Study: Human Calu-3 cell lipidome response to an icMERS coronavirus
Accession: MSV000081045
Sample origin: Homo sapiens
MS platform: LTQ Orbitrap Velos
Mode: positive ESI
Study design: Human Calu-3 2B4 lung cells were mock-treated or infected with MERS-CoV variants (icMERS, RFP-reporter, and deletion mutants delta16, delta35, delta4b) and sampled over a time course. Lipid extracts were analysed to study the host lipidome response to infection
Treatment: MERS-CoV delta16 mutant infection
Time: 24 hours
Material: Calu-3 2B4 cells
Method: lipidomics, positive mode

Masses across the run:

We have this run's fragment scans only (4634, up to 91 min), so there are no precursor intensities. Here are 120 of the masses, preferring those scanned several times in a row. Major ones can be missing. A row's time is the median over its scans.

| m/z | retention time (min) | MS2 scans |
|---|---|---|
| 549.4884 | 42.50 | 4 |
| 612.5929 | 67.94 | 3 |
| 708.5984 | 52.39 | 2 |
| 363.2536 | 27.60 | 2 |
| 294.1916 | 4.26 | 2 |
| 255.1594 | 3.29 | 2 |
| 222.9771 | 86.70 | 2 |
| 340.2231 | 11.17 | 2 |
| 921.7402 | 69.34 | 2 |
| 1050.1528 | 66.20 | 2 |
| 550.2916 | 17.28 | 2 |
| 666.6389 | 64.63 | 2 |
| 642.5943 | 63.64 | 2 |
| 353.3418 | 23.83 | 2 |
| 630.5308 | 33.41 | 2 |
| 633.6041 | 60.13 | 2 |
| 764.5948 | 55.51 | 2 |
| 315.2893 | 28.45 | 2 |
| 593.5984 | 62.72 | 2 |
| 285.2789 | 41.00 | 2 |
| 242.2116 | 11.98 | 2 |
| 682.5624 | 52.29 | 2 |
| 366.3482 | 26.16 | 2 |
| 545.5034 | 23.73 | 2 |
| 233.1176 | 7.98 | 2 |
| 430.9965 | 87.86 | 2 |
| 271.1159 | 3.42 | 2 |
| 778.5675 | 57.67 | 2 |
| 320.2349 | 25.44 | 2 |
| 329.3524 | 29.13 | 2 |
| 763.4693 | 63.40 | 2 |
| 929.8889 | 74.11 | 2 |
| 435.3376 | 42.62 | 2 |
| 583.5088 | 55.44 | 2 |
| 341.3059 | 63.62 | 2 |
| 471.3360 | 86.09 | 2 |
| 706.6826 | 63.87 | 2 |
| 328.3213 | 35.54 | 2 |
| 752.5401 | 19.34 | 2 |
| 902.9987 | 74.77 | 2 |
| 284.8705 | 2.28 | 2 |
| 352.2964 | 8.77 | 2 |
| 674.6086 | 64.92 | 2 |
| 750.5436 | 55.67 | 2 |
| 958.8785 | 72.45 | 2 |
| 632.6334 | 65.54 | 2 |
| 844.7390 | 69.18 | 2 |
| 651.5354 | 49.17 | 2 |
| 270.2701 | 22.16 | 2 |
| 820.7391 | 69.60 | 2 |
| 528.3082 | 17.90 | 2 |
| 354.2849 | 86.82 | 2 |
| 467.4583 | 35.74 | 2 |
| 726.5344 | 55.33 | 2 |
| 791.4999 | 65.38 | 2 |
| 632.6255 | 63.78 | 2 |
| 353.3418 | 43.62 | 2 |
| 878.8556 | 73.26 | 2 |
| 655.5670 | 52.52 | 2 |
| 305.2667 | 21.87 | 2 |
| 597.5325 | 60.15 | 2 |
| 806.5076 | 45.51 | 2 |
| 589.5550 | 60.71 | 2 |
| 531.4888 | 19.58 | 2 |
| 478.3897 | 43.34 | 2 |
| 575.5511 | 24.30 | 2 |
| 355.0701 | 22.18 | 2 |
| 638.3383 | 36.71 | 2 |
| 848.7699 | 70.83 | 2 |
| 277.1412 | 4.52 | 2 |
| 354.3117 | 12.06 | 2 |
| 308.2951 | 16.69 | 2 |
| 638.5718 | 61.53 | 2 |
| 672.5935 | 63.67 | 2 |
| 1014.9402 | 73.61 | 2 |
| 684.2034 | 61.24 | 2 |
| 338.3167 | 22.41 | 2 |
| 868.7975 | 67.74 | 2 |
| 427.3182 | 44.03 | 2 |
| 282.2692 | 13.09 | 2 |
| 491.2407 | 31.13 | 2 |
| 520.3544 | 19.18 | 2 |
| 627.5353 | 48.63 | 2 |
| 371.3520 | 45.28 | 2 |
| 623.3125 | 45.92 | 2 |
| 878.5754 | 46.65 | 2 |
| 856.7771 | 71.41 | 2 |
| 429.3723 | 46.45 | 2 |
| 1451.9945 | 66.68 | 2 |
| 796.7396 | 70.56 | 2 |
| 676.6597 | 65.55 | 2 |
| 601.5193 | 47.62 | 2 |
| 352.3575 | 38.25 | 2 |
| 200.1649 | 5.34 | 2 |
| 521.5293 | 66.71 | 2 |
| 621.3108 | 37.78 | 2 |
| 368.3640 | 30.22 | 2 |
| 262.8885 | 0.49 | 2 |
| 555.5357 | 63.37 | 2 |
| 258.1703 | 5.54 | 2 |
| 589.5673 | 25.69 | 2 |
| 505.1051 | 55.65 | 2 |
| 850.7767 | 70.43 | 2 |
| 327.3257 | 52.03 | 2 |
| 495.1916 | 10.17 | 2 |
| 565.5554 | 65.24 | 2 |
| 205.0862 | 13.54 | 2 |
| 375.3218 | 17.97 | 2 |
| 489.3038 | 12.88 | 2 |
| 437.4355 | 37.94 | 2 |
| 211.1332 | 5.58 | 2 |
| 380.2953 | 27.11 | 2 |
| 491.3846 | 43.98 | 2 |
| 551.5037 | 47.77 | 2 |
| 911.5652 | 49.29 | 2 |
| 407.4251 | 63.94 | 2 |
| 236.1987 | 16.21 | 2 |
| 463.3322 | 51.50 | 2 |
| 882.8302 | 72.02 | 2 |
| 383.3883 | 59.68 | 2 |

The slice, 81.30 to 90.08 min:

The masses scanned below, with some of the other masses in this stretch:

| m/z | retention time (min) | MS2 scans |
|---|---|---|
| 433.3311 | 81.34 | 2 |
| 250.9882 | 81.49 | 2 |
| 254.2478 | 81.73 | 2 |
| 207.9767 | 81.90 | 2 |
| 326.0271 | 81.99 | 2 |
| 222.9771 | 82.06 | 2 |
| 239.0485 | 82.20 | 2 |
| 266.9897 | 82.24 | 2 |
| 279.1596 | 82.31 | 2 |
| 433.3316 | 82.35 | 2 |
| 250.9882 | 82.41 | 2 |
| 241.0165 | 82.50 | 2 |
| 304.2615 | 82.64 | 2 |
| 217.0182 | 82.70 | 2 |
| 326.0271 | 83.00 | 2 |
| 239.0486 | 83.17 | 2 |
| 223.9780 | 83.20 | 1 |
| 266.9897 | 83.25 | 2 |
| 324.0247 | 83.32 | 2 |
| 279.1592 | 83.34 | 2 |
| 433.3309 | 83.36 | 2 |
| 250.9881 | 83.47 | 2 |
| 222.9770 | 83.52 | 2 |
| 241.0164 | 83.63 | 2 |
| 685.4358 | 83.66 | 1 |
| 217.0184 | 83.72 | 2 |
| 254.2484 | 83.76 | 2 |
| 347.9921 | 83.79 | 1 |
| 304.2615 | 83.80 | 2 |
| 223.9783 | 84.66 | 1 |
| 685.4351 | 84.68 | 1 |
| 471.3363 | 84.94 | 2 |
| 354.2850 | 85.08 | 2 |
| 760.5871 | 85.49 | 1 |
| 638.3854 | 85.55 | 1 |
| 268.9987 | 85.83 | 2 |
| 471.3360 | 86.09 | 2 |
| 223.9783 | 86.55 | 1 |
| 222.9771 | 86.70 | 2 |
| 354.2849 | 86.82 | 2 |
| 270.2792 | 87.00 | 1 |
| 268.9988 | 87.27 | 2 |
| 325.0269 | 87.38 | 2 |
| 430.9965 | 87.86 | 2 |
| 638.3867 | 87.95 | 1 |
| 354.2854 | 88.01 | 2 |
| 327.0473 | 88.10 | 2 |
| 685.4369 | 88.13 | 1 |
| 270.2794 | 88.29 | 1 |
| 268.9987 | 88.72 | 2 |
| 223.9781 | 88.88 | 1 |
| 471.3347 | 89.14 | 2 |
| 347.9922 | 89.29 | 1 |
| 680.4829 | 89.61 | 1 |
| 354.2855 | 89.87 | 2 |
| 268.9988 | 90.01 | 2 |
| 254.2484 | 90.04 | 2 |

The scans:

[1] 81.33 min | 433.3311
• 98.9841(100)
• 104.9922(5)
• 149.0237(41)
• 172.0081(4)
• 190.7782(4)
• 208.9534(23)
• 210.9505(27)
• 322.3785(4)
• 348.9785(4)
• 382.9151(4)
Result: Best ion formula, uncertain: C27H45O4+. This scan alone may not settle the call. Some main peaks are unassigned, so the spectrum may be mixed.

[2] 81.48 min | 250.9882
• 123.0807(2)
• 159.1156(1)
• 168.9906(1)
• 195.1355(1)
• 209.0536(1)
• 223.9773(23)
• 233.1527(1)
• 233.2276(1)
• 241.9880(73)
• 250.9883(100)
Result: Likely inorganic or metal-containing ion.

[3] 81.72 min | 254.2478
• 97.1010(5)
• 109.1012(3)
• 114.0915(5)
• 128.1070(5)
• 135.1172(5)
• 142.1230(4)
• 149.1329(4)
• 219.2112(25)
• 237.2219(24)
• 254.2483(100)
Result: A weak lead: FA 16:1 amide, C16H31NO, [M+H]+.
Annotated peaks:
  97.1010 = C7H13+
  109.1012 = C8H13+
  114.0915 = C6H12NO+
  128.1070 = C7H14NO+
  135.1172 = C10H15+
  142.1230 = C8H16NO+
  219.2112 = C16H27+ loss of H2O + NH3
  237.2219 = C16H29O+ loss of NH3
  254.2483 = C16H32NO+ (precursor)

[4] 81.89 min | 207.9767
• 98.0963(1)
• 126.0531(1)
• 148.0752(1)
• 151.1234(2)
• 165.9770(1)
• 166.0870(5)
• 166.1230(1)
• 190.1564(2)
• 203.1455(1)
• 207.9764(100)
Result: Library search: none. No formula scored well.

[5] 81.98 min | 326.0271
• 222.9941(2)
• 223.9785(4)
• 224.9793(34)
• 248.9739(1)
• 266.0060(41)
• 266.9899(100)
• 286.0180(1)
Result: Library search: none. Candidate ion formulas, none certain: C14H7F3NO5+, score 0.32. Precursor loses C2H4O2 to 266.0060.

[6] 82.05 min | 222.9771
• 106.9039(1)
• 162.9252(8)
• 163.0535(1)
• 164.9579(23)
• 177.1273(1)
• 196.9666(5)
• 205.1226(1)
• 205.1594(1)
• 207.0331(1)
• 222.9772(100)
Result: Likely inorganic or metal-containing ion.

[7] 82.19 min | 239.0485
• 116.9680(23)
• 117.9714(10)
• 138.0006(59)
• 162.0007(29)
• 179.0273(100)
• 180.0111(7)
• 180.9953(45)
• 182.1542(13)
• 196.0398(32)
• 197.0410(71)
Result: Likely inorganic or metal-containing ion. This scan alone may not settle the call.

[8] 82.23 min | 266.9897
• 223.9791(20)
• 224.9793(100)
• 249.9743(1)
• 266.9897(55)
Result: Likely inorganic or metal-containing ion.

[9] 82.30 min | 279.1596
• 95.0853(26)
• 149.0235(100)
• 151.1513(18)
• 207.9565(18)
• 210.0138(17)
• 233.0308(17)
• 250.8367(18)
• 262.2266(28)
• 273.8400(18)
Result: C16H23O4+; most likely C16H22O4 as [M+H]+. No structure assigned.

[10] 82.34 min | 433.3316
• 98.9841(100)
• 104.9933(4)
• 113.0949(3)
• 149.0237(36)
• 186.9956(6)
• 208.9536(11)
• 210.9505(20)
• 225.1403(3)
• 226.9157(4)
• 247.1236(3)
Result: Best ion formula, uncertain: C27H45O4+. This scan alone may not settle the call. Some main peaks are unassigned, so the spectrum may be mixed.

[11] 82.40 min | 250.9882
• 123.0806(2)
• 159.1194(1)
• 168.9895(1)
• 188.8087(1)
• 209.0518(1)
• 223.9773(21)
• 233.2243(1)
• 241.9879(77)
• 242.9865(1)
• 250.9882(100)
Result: Likely inorganic or metal-containing ion.

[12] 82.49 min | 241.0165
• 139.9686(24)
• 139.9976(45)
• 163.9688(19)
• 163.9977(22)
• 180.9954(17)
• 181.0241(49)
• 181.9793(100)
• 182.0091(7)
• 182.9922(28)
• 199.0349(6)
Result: Probably not a sample metabolite as such: calcium adduct ion, CaC4H13N2O5S+.

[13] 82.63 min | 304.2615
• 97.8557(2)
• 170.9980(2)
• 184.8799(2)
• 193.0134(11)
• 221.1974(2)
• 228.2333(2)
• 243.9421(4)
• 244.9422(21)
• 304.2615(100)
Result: The ion is C18H35NNaO+. This ion alone may not settle the call.

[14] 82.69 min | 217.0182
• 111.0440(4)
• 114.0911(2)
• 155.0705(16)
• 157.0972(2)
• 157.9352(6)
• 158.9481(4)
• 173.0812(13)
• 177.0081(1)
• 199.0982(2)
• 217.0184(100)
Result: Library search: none. No formula scored well. By mass alone: 111.0440 C6H7O2+.

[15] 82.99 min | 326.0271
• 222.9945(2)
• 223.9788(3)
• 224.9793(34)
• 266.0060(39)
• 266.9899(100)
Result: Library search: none. Candidate ion formulas, none certain: C12H12N3O4S2+, score 0.35. Precursor loses C2H4O2 to 266.0060.

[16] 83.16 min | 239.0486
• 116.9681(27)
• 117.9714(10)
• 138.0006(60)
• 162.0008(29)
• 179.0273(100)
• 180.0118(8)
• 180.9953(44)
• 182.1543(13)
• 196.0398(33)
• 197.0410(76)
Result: Likely inorganic or metal-containing ion. This scan alone may not settle the call.

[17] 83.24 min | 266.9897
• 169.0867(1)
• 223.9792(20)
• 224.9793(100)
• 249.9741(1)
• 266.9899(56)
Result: Likely inorganic or metal-containing ion.

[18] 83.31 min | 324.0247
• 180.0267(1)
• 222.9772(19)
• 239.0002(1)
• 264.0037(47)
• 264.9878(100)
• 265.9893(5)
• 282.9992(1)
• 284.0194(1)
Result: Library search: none. Candidate ion formulas, none certain: C11H12NNaO7P+, score 0.48. Precursor loses C2H4O2 to 264.0037.

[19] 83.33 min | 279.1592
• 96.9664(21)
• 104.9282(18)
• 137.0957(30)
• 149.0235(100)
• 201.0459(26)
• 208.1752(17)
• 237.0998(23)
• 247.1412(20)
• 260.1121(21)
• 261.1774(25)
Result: C16H23O4+; most likely C16H22O4 as [M+H]+. No structure assigned.

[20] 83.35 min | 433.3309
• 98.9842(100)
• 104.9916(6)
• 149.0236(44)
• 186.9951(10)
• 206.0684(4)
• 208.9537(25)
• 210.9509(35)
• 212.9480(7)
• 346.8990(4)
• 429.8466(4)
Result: The ion is C27H45O4+. This scan alone may not settle the call. Some main peaks are unassigned, so the spectrum may be mixed.

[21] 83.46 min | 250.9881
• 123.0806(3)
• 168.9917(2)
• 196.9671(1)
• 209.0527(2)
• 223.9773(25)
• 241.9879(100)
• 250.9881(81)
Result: Likely inorganic or metal-containing ion.

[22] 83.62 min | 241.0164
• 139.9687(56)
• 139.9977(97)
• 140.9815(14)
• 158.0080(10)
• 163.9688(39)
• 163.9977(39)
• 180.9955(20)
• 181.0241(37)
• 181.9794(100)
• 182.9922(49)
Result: Probably not a sample metabolite as such: calcium adduct ion, CaC4H13N2O5S+.

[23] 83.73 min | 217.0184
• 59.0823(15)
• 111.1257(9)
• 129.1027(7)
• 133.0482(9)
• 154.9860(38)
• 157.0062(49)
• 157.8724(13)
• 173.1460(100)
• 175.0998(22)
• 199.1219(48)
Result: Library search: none. No formula scored well.

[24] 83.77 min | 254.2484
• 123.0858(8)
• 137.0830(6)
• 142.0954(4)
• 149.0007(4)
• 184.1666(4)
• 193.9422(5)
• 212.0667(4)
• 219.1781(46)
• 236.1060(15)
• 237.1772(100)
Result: The ion is C16H32NO+. This scan alone may not settle the call. Some main peaks are unassigned, so the spectrum may be mixed.

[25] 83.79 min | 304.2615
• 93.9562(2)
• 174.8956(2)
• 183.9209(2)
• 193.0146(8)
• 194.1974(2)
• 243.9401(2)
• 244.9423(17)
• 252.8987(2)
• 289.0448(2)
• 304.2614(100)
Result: The ion is C18H35NNaO+. This ion alone may not settle the call.

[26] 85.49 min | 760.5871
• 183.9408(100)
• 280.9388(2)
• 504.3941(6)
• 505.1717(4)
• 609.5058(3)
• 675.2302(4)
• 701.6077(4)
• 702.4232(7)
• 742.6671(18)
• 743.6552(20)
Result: Best ion formula, uncertain: C42H83NO8P+. Class: Glycerophospholipids.

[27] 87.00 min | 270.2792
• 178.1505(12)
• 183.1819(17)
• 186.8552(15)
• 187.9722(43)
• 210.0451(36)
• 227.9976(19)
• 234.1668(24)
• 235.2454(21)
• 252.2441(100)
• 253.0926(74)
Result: Best ion formula, uncertain: C17H36NO+.

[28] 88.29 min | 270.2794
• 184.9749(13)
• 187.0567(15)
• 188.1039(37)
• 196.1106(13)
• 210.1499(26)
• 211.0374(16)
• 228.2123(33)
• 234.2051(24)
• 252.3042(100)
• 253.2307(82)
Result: Best ion formula, uncertain: C17H36NO+. Some main peaks are unassigned, so the spectrum may be mixed.

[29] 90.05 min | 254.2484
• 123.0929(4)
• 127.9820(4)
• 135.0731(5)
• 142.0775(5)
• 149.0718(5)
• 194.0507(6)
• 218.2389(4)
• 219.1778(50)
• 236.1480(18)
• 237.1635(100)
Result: The ion is C16H32NO+. This scan alone may not settle the call. Some main peaks are unassigned, so the spectrum may be mixed.

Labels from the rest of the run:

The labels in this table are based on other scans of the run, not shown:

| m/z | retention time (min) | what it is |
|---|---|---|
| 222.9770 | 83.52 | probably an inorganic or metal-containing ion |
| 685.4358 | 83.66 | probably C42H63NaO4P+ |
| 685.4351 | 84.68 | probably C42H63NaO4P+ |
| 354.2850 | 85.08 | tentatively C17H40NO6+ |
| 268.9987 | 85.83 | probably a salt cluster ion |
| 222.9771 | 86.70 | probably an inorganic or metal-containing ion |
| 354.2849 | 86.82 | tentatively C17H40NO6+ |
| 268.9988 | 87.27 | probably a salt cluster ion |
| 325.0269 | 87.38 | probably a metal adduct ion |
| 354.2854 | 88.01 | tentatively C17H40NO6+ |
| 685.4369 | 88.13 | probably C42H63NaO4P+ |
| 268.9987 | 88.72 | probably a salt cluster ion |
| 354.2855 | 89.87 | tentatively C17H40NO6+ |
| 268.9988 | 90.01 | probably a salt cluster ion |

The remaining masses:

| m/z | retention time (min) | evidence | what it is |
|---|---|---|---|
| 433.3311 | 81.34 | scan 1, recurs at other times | tentatively C27H45O4+ (the spectrum may be mixed) (perhaps background, or a peak's tail) |
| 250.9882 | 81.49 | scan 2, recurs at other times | probably an inorganic or metal-containing ion (perhaps background, or a peak's tail) |
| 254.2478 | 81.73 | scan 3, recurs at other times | tentatively FA 16:1 amide, C16H31NO [M+H]+ (perhaps background, or a peak's tail) |
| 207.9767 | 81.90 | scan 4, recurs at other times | unknown (perhaps background, or a peak's tail) |
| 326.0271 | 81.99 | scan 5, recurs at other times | unknown (perhaps background, or a peak's tail) |
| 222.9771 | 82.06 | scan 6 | probably an inorganic or metal-containing ion |
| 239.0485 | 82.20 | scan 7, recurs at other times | probably an inorganic or metal-containing ion (perhaps background, or a peak's tail) |
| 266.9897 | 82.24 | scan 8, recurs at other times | probably an inorganic or metal-containing ion (perhaps background, or a peak's tail) |
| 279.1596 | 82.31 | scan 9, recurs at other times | probably C16H22O4 [M+H]+ (perhaps background, or a peak's tail) |
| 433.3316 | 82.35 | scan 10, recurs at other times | tentatively C27H45O4+ (the spectrum may be mixed) (perhaps background, or a peak's tail) |
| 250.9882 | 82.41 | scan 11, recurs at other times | probably an inorganic or metal-containing ion (perhaps background, or a peak's tail) |
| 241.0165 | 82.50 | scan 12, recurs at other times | probably a calcium adduct ion (perhaps background, or a peak's tail) |
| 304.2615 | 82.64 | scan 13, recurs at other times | probably C18H35NNaO+ (perhaps background, or a peak's tail) |
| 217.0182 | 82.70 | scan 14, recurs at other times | unknown (perhaps background, or a peak's tail) |
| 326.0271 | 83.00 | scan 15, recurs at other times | unknown (perhaps background, or a peak's tail) |
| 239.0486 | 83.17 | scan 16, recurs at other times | probably an inorganic or metal-containing ion (perhaps background, or a peak's tail) |
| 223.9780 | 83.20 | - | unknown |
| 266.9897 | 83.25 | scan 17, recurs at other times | probably an inorganic or metal-containing ion (perhaps background, or a peak's tail) |
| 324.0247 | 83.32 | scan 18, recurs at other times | unknown (perhaps background, or a peak's tail) |
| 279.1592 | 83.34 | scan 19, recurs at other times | probably C16H22O4 [M+H]+ (perhaps background, or a peak's tail) |
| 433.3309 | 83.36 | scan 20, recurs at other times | probably C27H45O4+ (the spectrum may be mixed) (perhaps background, or a peak's tail) |
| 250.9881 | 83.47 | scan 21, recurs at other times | probably an inorganic or metal-containing ion (perhaps background, or a peak's tail) |
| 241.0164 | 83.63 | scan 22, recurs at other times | probably a calcium adduct ion (perhaps background, or a peak's tail) |
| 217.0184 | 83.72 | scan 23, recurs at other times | unknown (perhaps background, or a peak's tail) |
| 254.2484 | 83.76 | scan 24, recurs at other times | probably C16H32NO+ (the spectrum may be mixed) (perhaps background, or a peak's tail) |
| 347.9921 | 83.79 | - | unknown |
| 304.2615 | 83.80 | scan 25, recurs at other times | probably C18H35NNaO+ (perhaps background, or a peak's tail) |
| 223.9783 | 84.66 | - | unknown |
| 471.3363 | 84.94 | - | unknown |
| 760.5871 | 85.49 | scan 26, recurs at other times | tentatively C42H83NO8P+ (perhaps background, or a peak's tail) |
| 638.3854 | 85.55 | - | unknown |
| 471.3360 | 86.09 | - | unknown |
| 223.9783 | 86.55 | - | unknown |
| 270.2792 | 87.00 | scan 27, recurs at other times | tentatively C17H36NO+ (perhaps background, or a peak's tail) |
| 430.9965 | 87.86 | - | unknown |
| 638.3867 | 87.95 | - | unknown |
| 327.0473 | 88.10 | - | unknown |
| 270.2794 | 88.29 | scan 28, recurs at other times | tentatively C17H36NO+ (the spectrum may be mixed) (perhaps background, or a peak's tail) |
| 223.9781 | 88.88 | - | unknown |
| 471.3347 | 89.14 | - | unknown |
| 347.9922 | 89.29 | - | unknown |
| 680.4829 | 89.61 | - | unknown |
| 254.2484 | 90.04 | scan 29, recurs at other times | probably C16H32NO+ (the spectrum may be mixed) (perhaps background, or a peak's tail) |